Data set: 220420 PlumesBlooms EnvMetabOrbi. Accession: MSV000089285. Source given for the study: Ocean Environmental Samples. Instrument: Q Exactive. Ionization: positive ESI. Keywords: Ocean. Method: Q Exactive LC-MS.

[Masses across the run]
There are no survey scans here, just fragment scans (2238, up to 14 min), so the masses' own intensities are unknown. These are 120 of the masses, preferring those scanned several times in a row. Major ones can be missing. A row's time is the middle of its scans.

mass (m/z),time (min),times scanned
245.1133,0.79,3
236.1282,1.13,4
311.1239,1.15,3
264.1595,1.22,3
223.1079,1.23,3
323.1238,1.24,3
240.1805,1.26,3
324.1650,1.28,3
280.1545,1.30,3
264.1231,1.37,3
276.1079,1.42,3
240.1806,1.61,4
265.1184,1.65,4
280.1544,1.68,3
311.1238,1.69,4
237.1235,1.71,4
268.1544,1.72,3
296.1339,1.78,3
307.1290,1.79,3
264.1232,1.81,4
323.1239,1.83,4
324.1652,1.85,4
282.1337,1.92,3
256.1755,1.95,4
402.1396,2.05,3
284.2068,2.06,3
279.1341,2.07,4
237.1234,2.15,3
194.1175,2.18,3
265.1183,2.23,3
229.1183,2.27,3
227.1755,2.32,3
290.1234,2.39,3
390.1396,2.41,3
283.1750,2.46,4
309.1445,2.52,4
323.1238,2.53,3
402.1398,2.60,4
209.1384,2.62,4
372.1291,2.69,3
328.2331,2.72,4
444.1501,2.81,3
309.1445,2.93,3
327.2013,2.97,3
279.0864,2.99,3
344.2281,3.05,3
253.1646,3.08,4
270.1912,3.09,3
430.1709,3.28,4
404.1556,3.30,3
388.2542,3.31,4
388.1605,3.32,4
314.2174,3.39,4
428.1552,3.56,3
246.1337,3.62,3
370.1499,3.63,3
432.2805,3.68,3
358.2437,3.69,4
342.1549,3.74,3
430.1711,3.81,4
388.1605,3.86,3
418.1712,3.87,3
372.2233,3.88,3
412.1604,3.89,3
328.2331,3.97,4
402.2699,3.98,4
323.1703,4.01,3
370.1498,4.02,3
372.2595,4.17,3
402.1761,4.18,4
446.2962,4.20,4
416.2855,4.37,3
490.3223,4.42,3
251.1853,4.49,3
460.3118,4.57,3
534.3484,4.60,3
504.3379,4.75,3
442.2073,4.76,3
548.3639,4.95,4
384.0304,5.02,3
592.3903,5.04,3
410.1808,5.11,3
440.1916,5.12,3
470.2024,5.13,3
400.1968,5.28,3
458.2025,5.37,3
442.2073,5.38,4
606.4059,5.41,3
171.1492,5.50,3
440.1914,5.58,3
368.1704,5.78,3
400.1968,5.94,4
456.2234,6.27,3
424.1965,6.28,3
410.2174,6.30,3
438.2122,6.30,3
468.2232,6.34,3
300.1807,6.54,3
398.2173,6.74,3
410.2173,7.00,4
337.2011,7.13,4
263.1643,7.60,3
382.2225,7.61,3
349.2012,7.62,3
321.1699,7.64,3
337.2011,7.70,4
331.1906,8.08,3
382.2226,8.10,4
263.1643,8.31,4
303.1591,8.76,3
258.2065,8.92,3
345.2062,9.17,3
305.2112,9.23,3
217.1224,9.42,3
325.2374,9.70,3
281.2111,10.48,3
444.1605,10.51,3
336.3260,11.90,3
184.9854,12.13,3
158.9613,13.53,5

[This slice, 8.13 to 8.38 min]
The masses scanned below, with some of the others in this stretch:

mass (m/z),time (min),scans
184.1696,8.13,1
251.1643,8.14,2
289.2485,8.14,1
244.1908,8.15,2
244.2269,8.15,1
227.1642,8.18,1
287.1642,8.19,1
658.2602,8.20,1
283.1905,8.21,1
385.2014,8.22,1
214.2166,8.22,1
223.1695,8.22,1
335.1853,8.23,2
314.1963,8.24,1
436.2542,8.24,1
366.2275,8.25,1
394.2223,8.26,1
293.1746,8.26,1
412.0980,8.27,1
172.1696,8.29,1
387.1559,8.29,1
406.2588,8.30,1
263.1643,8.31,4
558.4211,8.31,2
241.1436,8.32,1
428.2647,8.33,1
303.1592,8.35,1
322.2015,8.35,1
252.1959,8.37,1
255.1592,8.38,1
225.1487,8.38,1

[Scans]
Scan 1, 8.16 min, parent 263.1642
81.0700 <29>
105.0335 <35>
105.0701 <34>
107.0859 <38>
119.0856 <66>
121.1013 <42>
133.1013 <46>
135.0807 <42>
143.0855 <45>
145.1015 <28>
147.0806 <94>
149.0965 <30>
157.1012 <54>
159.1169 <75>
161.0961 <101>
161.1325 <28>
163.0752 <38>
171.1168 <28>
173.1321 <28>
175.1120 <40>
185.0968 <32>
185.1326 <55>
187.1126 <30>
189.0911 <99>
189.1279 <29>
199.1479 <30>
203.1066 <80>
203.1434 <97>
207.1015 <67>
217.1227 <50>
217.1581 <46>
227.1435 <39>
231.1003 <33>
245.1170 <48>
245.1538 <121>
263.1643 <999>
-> Composition C16H23O3+; not identified further. Estimated probability 1.00.
Peaks: 263.1643 precursor | 245.1538 C16H21O2+ loss of H2O | 227.1435 C16H19O+ loss of 2 H2O | 217.1581 C15H21O+ loss of CH2O2 | 217.1227 C14H17O2+ loss of C2H6O | 207.1015 C12H15O3+ loss of C4H8 | 203.1434 C14H19O+ loss of C2H4O2 | 203.1066 C13H15O2+ loss of C3H8O | 199.1479 C15H19+ loss of CH2O2 + H2O | 189.1279 C13H17O+ loss of C3H6O2 | 189.0911 C12H13O2+ loss of C4H10O | 187.1126 C13H15O+ loss of C3H8O2 | 185.1326 C14H17+ loss of C2H6O3 | 185.0968 C13H13O+ | 175.1120 C12H15O+ loss of C4H8O2 | 173.1321 C13H17+ loss of C3H6O3 | 171.1168 C13H15+ loss of C3H8O3 | 163.0752 C10H11O2+ | 161.1325 C12H17+ | 161.0961 C11H13O+ | 159.1169 C12H15+ | 157.1012 C12H13+ | 149.0965 C10H13O+ | 147.0806 C10H11O+ | 145.1015 C11H13+ | 143.0855 C11H11+ | 135.0807 C9H11O+ | 133.1013 C10H13+ | 121.1013 C9H13+ | 119.0856 C9H11+ | 107.0859 C8H11+ | 105.0701 C8H9+ | 105.0335 C7H5O+ | 81.0700 C6H9+

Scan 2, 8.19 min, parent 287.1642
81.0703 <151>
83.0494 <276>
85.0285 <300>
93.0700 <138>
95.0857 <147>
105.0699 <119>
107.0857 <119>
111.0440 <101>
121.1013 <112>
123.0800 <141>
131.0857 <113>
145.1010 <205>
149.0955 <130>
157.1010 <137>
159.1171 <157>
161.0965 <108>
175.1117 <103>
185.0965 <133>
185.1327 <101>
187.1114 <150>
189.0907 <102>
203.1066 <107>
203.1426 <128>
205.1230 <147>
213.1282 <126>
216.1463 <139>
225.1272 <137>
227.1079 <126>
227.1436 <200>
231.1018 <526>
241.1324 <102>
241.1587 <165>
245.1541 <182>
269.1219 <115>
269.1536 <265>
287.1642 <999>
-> Composition C18H23O3+; not identified further. Estimated probability 0.99.
Peaks: 287.1642 precursor | 269.1536 C18H21O2+ loss of H2O | 245.1541 C16H21O2+ loss of C2H2O | 241.1587 C17H21O+ loss of CH2O2 | 231.1018 C14H15O3+ loss of C4H8 | 227.1436 C16H19O+ loss of C2H4O2 | 225.1272 C16H17O+ loss of C2H6O2 | 213.1282 C15H17O+ loss of C3H6O2 | 205.1230 C13H17O2+ loss of C5H6O | 203.1426 C14H19O+ loss of C4H4O2 | 203.1066 C13H15O2+ loss of C5H8O | 189.0907 C12H13O2+ loss of C6H10O | 187.1114 C13H15O+ | 185.1327 C14H17+ | 185.0965 C13H13O+ | 175.1117 C12H15O+ | 161.0965 C11H13O+ | 159.1171 C12H15+ | 157.1010 C12H13+ | 149.0955 C10H13O+ | 145.1010 C11H13+ | 131.0857 C10H11+ | 123.0800 C8H11O+ | 121.1013 C9H13+ | 111.0440 C6H7O2+ | 107.0857 C8H11+ | 105.0699 C8H9+ | 95.0857 C7H11+ | 93.0700 C7H9+ | 85.0285 C4H5O2+ | 83.0494 C5H7O+ | 81.0703 C6H9+

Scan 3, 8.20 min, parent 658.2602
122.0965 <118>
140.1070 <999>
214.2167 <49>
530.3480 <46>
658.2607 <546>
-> By mass alone: 140.1070 C8H14NO+, 122.0965 C8H12N+. No formula scored well. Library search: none.

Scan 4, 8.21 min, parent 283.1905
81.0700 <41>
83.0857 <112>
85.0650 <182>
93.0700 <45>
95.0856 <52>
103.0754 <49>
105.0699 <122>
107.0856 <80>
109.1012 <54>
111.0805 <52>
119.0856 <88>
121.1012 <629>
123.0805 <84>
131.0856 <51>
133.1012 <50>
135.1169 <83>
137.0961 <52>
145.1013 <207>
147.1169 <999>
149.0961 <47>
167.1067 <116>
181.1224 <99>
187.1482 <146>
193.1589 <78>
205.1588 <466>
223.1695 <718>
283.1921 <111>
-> Ion C16H27O4+, likely [M+H]+ of C16H26O4; structure open. Estimated probability 0.90.
Peaks: 283.1921 precursor | 223.1695 C14H23O2+ loss of C2H4O2 | 205.1588 C14H21O+ loss of C2H6O3 | 193.1589 C13H21O+ loss of C3H6O3 | 187.1482 C14H19+ | 181.1224 C11H17O2+ | 167.1067 C10H15O2+ | 149.0961 C10H13O+ | 147.1169 C11H15+ | 145.1013 C11H13+ | 137.0961 C9H13O+ | 135.1169 C10H15+ | 133.1012 C10H13+ | 131.0856 C10H11+ | 123.0805 C8H11O+ | 121.1012 C9H13+ | 119.0856 C9H11+ | 111.0805 C7H11O+ | 109.1012 C8H13+ | 107.0856 C8H11+ | 105.0699 C8H9+ | 103.0754 C5H11O2+ | 95.0856 C7H11+ | 93.0700 C7H9+ | 85.0650 C5H9O+ | 83.0857 C6H11+ | 81.0700 C6H9+

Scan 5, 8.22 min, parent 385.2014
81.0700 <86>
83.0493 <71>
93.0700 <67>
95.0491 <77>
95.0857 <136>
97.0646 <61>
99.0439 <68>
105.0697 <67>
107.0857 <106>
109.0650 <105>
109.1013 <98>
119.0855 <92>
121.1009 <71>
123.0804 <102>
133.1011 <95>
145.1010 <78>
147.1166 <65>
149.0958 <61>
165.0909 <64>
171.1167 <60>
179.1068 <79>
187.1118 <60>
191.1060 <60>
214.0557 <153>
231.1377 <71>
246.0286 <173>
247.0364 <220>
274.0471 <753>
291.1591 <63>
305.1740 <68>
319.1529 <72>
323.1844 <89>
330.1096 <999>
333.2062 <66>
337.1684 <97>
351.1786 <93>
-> Best ion formula, uncertain: C23H29O5+. May be an in-source fragment. Much of the strong signal is not assigned to this ion.

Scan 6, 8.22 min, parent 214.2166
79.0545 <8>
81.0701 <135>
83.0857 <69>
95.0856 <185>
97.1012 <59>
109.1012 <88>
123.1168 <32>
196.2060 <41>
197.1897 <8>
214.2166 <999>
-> Ion C13H28NO+, likely [M+H]+ of C13H27NO; structure open. Estimated probability 0.98.
Possible structures for C13H27NO [M+H]+ (probability): 2-aminotridec-4-en-1-ol, CCCCCCCCC=CCC(N)CO (23%) | 13-aminotridecan-2-one, CC(=O)CCCCCCCCCCCN (13%) | 11-(oxiran-2-yl)undecan-1-amine, NCCCCCCCCCCCC1CO1 (8%) | other (56%)
Peaks: 214.2166 precursor | 197.1897 C13H25O+ loss of NH3 | 196.2060 C13H26N+ loss of H2O | 109.1012 C8H13+ | 97.1012 C7H13+ | 95.0856 C7H11+ | 83.0857 C6H11+ | 81.0701 C6H9+ | 79.0545 C6H7+

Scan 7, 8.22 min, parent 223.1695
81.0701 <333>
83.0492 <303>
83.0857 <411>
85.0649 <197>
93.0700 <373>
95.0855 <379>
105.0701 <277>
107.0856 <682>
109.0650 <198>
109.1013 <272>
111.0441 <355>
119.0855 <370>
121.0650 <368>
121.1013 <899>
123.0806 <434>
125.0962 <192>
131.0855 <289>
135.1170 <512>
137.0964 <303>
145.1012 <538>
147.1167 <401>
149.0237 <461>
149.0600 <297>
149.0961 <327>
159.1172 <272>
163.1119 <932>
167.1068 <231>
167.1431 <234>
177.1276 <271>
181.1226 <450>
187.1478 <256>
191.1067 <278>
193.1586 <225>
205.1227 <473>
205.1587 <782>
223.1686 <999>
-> Composition C14H23O2+; not identified further. Estimated probability 1.00.
Peaks: 223.1686 precursor | 205.1587 C14H21O+ loss of H2O | 193.1586 C13H21O+ loss of CH2O | 187.1478 C14H19+ loss of 2 H2O | 181.1226 C11H17O2+ loss of C3H6 | 177.1276 C12H17O+ loss of C2H6O | 167.1431 C11H19O+ loss of C3H4O | 167.1068 C10H15O2+ loss of C4H8 | 163.1119 C11H15O+ loss of C3H8O | 159.1172 C12H15+ | 149.0961 C10H13O+ loss of C4H10O | 147.1167 C11H15+ loss of C3H8O2 | 145.1012 C11H13+ | 137.0964 C9H13O+ loss of C5H10O | 135.1170 C10H15+ loss of C4H8O2 | 125.0962 C8H13O+ loss of C6H10O | 123.0806 C8H11O+ | 121.1013 C9H13+ | 121.0650 C8H9O+ | 119.0855 C9H11+ | 111.0441 C6H7O2+ | 109.1013 C8H13+ | 109.0650 C7H9O+ | 107.0856 C8H11+ | 105.0701 C8H9+ | 95.0855 C7H11+ | 93.0700 C7H9+ | 85.0649 C5H9O+ | 83.0857 C6H11+ | 83.0492 C5H7O+ | 81.0701 C6H9+

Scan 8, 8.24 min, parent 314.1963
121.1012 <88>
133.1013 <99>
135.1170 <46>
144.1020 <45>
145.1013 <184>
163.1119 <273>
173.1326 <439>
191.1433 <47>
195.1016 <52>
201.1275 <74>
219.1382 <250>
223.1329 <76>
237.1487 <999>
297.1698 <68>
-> Composition C16H28NO5+; not identified further. Estimated probability 1.00.
Peaks: 297.1698 C16H25O5+ loss of NH3 | 237.1487 C14H21O3+ loss of C2H7NO2 | 223.1329 C13H19O3+ loss of C3H9NO2 | 219.1382 C14H19O2+ | 201.1275 C14H17O+ | 195.1016 C11H15O3+ | 191.1433 C13H19O+ | 173.1326 C13H17+ | 163.1119 C11H15O+ | 145.1013 C11H13+ | 135.1170 C10H15+ | 133.1013 C10H13+ | 121.1012 C9H13+

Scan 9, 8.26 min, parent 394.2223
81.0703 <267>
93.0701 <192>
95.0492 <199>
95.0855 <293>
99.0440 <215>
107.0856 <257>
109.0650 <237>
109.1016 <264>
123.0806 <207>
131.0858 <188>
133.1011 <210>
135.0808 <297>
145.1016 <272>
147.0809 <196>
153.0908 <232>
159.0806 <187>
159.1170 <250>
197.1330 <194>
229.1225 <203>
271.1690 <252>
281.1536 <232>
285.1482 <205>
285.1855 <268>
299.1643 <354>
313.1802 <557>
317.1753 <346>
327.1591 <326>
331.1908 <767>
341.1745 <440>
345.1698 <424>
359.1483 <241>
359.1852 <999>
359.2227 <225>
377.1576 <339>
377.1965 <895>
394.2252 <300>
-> Ion C21H32NO6+, likely [M+NH4]+ of C21H28O6; structure open. Estimated probability 0.94.
Peaks: 394.2252 precursor | 377.1965 C21H29O6+ loss of NH3 | 359.1852 C21H27O5+ loss of H2O + NH3 | 345.1698 C20H25O5+ | 341.1745 C21H25O4+ loss of 2 H2O + NH3 | 331.1908 C20H27O4+ loss of CH5NO2 | 327.1591 C20H23O4+ | 317.1753 C19H25O4+ loss of C2H7NO2 | 313.1802 C20H25O3+ | 299.1643 C19H23O3+ | 285.1855 C19H25O2+ | 285.1482 C18H21O3+ | 281.1536 C19H21O2+ | 271.1690 C18H23O2+ | 229.1225 C15H17O2+ | 197.1330 C15H17+ | 159.1170 C12H15+ | 159.0806 C11H11O+ | 153.0908 C9H13O2+ | 147.0809 C10H11O+ | 145.1016 C11H13+ | 135.0808 C9H11O+ | 133.1011 C10H13+ | 131.0858 C10H11+ | 123.0806 C8H11O+ | 109.1016 C8H13+ | 109.0650 C7H9O+ | 107.0856 C8H11+ | 99.0440 C5H7O2+ | 95.0855 C7H11+ | 95.0492 C6H7O+ | 93.0701 C7H9+ | 81.0703 C6H9+

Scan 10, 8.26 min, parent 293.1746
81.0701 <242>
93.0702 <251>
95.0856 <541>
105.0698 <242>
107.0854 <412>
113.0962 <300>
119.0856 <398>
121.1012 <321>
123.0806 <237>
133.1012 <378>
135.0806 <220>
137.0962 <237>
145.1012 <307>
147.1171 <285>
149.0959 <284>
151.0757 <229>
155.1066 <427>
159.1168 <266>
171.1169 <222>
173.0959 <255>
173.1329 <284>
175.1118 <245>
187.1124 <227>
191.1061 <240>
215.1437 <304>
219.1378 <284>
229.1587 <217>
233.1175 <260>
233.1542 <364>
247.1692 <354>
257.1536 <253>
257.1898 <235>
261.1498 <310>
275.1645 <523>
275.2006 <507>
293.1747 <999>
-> Composition C17H25O4+; not identified further. This scan alone may not settle the call. Estimated probability 0.97.
Peaks: 293.1747 precursor | 275.1645 C17H23O3+ loss of H2O | 257.1536 C17H21O2+ loss of 2 H2O | 247.1692 C16H23O2+ loss of CH2O2 | 233.1542 C15H21O2+ loss of C2H4O2 | 233.1175 C14H17O3+ loss of C3H8O | 229.1587 C16H21O+ loss of CH2O2 + H2O | 219.1378 C14H19O2+ loss of C3H6O2 | 215.1437 C15H19O+ loss of C2H6O3 | 191.1061 C12H15O2+ | 187.1124 C13H15O+ | 175.1118 C12H15O+ | 173.1329 C13H17+ | 173.0959 C12H13O+ | 171.1169 C13H15+ | 159.1168 C12H15+ | 155.1066 C9H15O2+ | 151.0757 C9H11O2+ | 149.0959 C10H13O+ | 147.1171 C11H15+ | 145.1012 C11H13+ | 137.0962 C9H13O+ | 135.0806 C9H11O+ | 133.1012 C10H13+ | 123.0806 C8H11O+ | 121.1012 C9H13+ | 119.0856 C9H11+ | 113.0962 C7H13O+ | 107.0854 C8H11+ | 105.0698 C8H9+ | 95.0856 C7H11+ | 93.0702 C7H9+ | 81.0701 C6H9+

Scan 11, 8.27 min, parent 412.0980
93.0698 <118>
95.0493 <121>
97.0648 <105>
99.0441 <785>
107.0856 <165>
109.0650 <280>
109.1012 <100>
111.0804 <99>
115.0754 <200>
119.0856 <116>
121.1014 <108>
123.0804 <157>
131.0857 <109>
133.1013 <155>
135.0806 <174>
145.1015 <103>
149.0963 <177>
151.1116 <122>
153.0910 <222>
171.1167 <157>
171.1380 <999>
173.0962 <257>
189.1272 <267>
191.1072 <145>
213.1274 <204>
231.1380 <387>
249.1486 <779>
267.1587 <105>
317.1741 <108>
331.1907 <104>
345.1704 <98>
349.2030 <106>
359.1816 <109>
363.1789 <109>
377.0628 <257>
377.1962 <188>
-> By mass alone: 171.1380 C10H19O2+, 171.1167 C13H15+, 151.1116 C10H15O+, 149.0963 C10H13O+, 145.1015 C11H13+, 135.0806 C9H11O+, 133.1013 C10H13+, 131.0857 C10H11+, 123.0804 C8H11O+, 121.1014 C9H13+, 119.0856 C9H11+, 115.0754 C6H11O2+, 111.0804 C7H11O+, 109.1012 C8H13+, 109.0650 C7H9O+, 107.0856 C8H11+, 99.0441 C5H7O2+, 97.0648 C6H9O+, 95.0493 C6H7O+, 93.0698 C7H9+. No formula scored well. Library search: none.

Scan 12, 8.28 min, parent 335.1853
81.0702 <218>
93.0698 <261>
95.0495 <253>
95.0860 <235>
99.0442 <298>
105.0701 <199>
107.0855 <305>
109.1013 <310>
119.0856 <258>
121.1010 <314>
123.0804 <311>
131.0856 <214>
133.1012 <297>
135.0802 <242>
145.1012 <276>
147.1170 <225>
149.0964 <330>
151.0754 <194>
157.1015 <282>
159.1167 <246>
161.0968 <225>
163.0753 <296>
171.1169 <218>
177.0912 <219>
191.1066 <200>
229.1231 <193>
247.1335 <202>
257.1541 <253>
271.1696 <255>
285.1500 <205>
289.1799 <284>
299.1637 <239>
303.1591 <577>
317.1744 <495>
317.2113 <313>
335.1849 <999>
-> Composition C19H27O5+; not identified further. Estimated probability 1.00.
Peaks: 335.1849 precursor | 317.1744 C19H25O4+ loss of H2O | 303.1591 C18H23O4+ loss of CH4O | 299.1637 C19H23O3+ loss of 2 H2O | 289.1799 C18H25O3+ loss of CH2O2 | 271.1696 C18H23O2+ loss of CH2O2 + H2O | 257.1541 C17H21O2+ loss of C2H6O3 | 247.1335 C15H19O3+ loss of C4H8O2 | 229.1231 C15H17O2+ | 191.1066 C12H15O2+ | 177.0912 C11H13O2+ | 171.1169 C13H15+ | 163.0753 C10H11O2+ | 161.0968 C11H13O+ | 159.1167 C12H15+ | 157.1015 C12H13+ | 151.0754 C9H11O2+ | 149.0964 C10H13O+ | 147.1170 C11H15+ | 145.1012 C11H13+ | 135.0802 C9H11O+ | 133.1012 C10H13+ | 131.0856 C10H11+ | 123.0804 C8H11O+ | 121.1010 C9H13+ | 119.0856 C9H11+ | 109.1013 C8H13+ | 107.0855 C8H11+ | 105.0701 C8H9+ | 99.0442 C5H7O2+ | 95.0860 C7H11+ | 95.0495 C6H7O+ | 93.0698 C7H9+ | 81.0702 C6H9+

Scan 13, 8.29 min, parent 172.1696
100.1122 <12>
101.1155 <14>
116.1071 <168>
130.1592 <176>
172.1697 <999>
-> Ion C10H22NO+, likely [M+H]+ of C10H21NO; structure open. Estimated probability 0.92. Class: Carboxylic acids and derivatives.
Possible structures for C10H21NO [M+H]+ (probability): N,N-Dibutylacetamide, CCCCN(CCCC)C(C)=O (29%) | other (71%)
Peaks: 172.1697 precursor | 130.1592 C8H20N+ loss of C2H2O | 116.1071 C6H14NO+ loss of C4H8 | 100.1122 C6H14N+ loss of C4H8O

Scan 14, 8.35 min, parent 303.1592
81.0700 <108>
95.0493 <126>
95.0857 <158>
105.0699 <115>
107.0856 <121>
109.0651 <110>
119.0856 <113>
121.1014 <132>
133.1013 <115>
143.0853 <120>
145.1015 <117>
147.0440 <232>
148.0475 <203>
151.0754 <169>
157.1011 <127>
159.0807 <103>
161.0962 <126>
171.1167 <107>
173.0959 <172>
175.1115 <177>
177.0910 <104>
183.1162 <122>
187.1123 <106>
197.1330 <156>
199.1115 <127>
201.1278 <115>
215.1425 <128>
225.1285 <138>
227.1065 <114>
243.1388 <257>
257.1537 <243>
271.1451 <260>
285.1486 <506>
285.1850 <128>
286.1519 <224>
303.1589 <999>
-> Composition C18H23O4+; not identified further. Estimated probability 0.98.
Possible structures for C18H22O4 [M+H]+ (probability): CC(C=CC=C(C)C(=O)O)=CC=CC=C(C)C=C(C)C(=O)O (9%) | CC(=O)C=CC=C(C)C=CC1=C(C)C(=O)CCC1(C)C(=O)O (in silico) (5%) | C#CCC1=C(C)C(O)(C=CC(C)=CC(=O)O)C(C)(C)CC1=O (4%) | other (82%)
Peaks: 303.1589 precursor | 285.1486 C18H21O3+ loss of H2O | 257.1537 C17H21O2+ loss of CH2O2 | 243.1388 C16H19O2+ loss of C2H4O2 | 227.1065 C15H15O2+ loss of C3H8O2 | 225.1285 C16H17O+ loss of C2H6O3 | 215.1425 C15H19O+ loss of C3H4O3 | 201.1278 C14H17O+ | 199.1115 C14H15O+ | 197.1330 C15H17+ | 187.1123 C13H15O+ | 183.1162 C14H15+ | 177.0910 C11H13O2+ | 175.1115 C12H15O+ | 173.0959 C12H13O+ | 171.1167 C13H15+ | 161.0962 C11H13O+ | 159.0807 C11H11O+ | 157.1011 C12H13+ | 151.0754 C9H11O2+ | 147.0440 C9H7O2+ | 145.1015 C11H13+ | 143.0853 C11H11+ | 133.1013 C10H13+ | 121.1014 C9H13+ | 119.0856 C9H11+ | 109.0651 C7H9O+ | 107.0856 C8H11+ | 105.0699 C8H9+ | 95.0857 C7H11+ | 95.0493 C6H7O+ | 81.0700 C6H9+

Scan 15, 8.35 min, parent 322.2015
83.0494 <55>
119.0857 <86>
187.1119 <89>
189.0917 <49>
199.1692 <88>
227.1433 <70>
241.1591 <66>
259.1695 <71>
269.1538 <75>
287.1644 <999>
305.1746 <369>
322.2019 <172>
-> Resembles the [M+NH4]+ spectrum of Psilostachyin B (C=C1C(=O)OC2C1CCC(C)=C1CCC(=O)OC12C, m/z 280.1543); the precursor differs by +C3H6. Ion C18H28NO4+, neutral C18H24O4. The formula is firmer than the structure.
Peaks: 322.2019 precursor | 305.1746 C18H25O4+ loss of NH3 | 287.1644 C18H23O3+ loss of H2O + NH3 | 269.1538 C18H21O2+ loss of 2 H2O + NH3 | 259.1695 C17H23O2+ loss of CH5NO2 | 241.1591 C17H21O+ | 227.1433 C16H19O+ | 189.0917 C12H13O2+ | 187.1119 C13H15O+ | 119.0857 C9H11+

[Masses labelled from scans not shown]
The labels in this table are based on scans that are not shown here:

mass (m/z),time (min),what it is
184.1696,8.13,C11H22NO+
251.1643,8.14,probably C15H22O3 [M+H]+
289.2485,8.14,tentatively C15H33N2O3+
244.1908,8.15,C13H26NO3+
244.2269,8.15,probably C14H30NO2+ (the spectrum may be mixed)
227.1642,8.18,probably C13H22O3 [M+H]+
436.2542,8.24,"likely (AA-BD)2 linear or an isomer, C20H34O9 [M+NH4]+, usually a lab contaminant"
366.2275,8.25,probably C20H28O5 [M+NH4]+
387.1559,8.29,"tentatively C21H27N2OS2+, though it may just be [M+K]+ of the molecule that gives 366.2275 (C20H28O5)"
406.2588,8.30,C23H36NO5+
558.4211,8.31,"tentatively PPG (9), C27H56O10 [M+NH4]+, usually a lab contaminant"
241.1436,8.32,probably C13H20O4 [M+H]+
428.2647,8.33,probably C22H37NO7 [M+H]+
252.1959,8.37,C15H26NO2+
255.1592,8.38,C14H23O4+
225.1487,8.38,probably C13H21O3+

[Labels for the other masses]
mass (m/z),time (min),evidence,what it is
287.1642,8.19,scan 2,C18H23O3+
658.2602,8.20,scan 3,unassigned
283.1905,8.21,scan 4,probably C16H26O4 [M+H]+
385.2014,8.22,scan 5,tentatively C23H29O5+ (the spectrum may be mixed)
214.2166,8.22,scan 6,probably C13H27NO [M+H]+
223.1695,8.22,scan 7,C14H23O2+
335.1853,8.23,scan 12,C19H27O5+
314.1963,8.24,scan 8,C16H28NO5+
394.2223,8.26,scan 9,probably C21H28O6 [M+NH4]+
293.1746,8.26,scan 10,probably C17H25O4+
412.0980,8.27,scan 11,unassigned
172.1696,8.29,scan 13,probably C10H21NO [M+H]+
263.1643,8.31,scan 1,C16H23O3+
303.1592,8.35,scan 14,C18H23O4+
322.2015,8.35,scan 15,probably C18H24O4 [M+NH4]+